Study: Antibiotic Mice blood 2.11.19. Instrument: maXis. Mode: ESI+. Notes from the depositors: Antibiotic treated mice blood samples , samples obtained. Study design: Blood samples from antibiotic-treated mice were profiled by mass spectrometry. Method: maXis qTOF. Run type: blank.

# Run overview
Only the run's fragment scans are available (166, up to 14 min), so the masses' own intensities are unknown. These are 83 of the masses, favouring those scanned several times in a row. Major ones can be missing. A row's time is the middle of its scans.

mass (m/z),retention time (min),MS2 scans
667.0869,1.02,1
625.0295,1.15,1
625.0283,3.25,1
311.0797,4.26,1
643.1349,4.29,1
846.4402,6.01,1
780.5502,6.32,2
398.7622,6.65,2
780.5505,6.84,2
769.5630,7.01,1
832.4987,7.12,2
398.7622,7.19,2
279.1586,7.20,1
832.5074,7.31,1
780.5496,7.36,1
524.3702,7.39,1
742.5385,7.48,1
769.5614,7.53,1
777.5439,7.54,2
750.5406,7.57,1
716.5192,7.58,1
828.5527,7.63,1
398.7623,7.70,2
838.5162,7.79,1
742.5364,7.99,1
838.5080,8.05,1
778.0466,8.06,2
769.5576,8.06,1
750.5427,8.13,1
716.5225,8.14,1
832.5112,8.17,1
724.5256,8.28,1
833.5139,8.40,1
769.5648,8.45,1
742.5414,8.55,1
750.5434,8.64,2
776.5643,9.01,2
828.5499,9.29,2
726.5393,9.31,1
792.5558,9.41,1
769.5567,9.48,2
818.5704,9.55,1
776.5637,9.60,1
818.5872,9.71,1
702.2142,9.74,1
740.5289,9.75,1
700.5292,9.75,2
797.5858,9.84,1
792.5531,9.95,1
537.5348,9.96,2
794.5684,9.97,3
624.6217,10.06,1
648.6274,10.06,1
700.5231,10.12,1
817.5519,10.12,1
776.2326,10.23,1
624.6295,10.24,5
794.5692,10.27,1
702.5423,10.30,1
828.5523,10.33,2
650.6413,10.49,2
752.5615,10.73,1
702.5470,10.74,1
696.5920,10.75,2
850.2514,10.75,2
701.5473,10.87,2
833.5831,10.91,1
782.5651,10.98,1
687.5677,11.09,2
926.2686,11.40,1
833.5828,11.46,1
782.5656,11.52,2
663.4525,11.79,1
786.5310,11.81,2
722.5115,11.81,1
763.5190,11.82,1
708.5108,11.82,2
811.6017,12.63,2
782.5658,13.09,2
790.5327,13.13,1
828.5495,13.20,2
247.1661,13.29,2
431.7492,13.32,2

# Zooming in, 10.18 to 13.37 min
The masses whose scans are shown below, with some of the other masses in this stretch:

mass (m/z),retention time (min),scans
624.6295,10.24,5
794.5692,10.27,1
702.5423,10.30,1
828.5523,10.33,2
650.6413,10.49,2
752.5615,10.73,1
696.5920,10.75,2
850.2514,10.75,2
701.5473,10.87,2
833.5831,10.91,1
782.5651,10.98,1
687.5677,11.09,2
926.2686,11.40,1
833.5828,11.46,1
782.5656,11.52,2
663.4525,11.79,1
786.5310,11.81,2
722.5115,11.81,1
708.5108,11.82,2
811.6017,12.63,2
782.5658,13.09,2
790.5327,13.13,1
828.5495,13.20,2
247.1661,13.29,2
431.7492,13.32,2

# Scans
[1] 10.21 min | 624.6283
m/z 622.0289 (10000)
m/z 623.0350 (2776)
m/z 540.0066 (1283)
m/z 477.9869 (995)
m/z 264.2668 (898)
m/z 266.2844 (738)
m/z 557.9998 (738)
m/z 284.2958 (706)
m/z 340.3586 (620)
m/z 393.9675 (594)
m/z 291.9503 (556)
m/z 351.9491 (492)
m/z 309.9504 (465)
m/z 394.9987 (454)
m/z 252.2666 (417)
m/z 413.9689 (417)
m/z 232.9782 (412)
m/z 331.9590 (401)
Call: Tentative composition C40H82NO3+. Some main peaks are unassigned, so the spectrum may be mixed.

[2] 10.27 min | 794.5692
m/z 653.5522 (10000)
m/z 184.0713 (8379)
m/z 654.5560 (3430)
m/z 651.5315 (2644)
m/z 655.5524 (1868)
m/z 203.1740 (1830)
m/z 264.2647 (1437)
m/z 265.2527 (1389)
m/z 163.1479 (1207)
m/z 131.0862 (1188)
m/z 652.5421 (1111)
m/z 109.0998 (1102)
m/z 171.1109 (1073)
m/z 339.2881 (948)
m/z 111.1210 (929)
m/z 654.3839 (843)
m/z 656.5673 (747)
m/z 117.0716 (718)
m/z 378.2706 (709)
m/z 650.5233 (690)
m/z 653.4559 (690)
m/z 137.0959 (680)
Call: Composition C45H81NO8P+; not identified further. (p = 0.99). Class: Glycerophospholipids.
Annotated peaks:
  109.0998 C8H13+
  131.0862 C10H11+
  137.0959 C9H13O+
  163.1479 C12H19+
  265.2527 C18H33O+
  339.2881 C21H39O3+
  650.5233 C39H73NO4P+
  652.5421 C39H75NO4P+
  653.4559 C37H66O7P+
  653.5522 C43H73O4+

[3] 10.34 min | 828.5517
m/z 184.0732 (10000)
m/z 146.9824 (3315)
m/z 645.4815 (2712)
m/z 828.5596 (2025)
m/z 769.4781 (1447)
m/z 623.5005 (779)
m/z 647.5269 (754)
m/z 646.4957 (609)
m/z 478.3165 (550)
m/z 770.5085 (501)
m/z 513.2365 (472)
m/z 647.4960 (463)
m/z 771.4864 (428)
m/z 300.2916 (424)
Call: Tentative composition C46H80NNaO8P+. (p = 0.89).
Annotated peaks:
  146.9824 C2H5NaO4P+
  513.2365 C27H39NaO6P+
  769.4781 C43H71NaO8P+
  771.4864 C43H73NaO8P+

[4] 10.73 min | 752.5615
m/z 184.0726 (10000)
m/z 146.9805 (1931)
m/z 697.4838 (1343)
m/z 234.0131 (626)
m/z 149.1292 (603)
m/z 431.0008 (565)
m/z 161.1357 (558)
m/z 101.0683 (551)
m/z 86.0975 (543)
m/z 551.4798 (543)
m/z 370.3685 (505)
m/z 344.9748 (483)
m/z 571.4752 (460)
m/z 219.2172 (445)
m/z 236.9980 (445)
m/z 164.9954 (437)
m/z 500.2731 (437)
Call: Tentative composition C43H79NO7P+.
Annotated peaks:
  86.0975 C5H12N+
  164.9954 C4H6O5P+
  370.3685 C23H48NO2+
  500.2731 C25H43NO7P+

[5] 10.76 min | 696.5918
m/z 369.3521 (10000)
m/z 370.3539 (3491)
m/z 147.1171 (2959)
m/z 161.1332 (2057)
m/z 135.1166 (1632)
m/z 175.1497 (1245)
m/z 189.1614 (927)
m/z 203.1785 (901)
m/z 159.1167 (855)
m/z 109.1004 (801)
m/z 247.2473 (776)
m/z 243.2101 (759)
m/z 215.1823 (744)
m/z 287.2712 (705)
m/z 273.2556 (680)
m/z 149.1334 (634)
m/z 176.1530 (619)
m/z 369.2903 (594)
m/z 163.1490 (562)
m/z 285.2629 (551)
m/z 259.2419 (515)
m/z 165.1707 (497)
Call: Ion C45H78NO4+, likely [M+NH4]+ of C45H74O4; structure open. (p = 0.79).
Annotated peaks:
  109.1004 C8H13+
  135.1166 C10H15+
  147.1171 C11H15+
  149.1334 C11H17+
  159.1167 C12H15+
  161.1332 C12H17+
  163.1490 C12H19+
  203.1785 C15H23+
  243.2101 C18H27+
  259.2419 C19H31+
  273.2556 C20H33+
  287.2712 C21H35+
  369.3521 C27H45+

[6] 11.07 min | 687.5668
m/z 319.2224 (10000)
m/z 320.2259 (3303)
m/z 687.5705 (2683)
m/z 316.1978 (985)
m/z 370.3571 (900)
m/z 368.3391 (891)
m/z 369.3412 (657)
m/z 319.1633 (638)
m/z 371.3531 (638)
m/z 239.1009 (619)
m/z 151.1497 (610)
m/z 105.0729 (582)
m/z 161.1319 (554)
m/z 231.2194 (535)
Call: Ion C45H76NaO3+, likely [M+Na]+ of C45H76O3; structure open. (p = 0.75). Class: Steroids and steroid derivatives.
Annotated peaks:
  161.1319 C12H17+
  319.1633 C20H24NaO2+
  319.2224 C18H32NaO3+
  371.3531 C23H47O3+
  687.5705 C45H76NaO3+ (precursor)

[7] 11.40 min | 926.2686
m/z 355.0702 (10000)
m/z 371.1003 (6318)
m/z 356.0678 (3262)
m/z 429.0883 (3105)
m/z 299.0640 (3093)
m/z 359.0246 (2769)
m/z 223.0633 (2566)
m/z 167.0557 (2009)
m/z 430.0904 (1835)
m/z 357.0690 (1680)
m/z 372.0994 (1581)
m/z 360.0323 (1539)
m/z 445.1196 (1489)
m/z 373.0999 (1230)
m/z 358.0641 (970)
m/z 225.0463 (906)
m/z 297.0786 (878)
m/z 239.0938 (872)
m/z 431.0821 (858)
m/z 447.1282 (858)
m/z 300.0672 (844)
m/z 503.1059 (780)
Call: Reads as siloxane background ion. (p = 0.95)

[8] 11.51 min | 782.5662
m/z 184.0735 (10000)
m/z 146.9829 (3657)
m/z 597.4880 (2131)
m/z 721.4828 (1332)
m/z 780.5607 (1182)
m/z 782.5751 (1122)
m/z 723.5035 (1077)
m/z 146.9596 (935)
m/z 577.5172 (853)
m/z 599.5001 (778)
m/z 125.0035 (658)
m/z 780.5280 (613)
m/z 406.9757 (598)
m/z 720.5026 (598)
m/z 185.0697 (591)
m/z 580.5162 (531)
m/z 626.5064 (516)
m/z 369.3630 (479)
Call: Tentative composition C44H81NO8P+. (p = 0.70).
Annotated peaks:
  146.9829 C4H4O4P+
  577.5172 C37H69O4+
  599.5001 C39H67O4+
  626.5064 C33H73NO7P+
  782.5751 C44H81NO8P+ (precursor)

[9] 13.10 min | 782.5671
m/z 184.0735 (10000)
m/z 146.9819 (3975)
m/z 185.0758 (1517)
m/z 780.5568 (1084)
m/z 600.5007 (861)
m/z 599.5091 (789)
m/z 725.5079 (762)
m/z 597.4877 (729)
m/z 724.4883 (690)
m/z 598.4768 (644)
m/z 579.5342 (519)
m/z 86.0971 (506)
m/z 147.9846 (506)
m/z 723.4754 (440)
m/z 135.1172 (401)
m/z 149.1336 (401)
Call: Tentative composition C44H81NO8P+. (p = 0.70). Class: Glycerophospholipids.
Annotated peaks:
  86.0971 C5H12N+
  135.1172 C10H15+
  579.5342 C37H71O4+
  724.4883 C40H71NO8P+
  725.5079 C41H74O8P+

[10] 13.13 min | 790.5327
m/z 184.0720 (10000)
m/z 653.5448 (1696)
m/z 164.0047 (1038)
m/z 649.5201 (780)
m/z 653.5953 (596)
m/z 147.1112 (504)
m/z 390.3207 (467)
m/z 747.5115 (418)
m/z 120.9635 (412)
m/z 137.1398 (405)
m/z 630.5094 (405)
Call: Tentative composition C45H77NO8P+. (p = 0.73).
Annotated peaks:
  390.3207 C21H44NO5+
  649.5201 C43H69O4+

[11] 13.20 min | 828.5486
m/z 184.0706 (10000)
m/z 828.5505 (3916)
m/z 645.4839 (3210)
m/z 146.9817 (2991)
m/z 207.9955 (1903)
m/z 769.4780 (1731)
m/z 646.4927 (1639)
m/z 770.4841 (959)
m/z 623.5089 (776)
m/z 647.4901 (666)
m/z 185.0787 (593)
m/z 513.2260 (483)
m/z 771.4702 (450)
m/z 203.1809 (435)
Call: Tentative composition C46H80NNaO8P+. (p = 0.89). Class: Glycerophospholipids.
Annotated peaks:
  146.9817 C2H5NaO4P+
  185.0787 C7H14NaO4+
  769.4780 C43H71NaO8P+
  828.5505 C46H80NNaO8P+ (precursor)

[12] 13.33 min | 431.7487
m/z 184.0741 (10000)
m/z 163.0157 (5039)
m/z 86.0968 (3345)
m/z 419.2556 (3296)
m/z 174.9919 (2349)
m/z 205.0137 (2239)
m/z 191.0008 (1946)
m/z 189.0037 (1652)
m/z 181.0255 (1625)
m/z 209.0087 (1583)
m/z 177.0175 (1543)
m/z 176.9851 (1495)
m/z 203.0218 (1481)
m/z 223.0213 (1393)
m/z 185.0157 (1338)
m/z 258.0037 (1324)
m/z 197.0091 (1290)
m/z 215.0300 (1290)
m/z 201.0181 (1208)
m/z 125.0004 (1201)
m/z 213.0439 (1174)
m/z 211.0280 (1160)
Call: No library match. Formula: undetermined. By mass alone: 86.0968 C5H12N+.

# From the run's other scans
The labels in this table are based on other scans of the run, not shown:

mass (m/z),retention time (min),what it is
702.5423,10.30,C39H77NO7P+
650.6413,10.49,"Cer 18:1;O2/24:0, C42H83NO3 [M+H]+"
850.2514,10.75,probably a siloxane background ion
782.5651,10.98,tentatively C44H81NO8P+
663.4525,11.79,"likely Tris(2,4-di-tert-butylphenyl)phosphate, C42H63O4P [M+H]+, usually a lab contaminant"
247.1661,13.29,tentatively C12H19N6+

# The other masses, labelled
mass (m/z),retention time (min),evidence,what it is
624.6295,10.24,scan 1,tentatively C40H82NO3+ (the spectrum may be mixed)
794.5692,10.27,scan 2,C45H81NO8P+
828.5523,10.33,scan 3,tentatively C46H80NNaO8P+
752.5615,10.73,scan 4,tentatively C43H79NO7P+
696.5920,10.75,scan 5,probably C45H74O4 [M+NH4]+
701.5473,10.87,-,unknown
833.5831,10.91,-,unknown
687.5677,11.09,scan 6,probably C45H76O3 [M+Na]+
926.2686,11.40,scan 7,probably a siloxane background ion
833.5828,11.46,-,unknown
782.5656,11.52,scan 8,tentatively C44H81NO8P+
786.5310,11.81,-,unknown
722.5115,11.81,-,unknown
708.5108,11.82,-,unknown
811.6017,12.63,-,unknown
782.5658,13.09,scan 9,tentatively C44H81NO8P+
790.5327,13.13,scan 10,tentatively C45H77NO8P+
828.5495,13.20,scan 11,tentatively C46H80NNaO8P+
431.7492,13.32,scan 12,unknown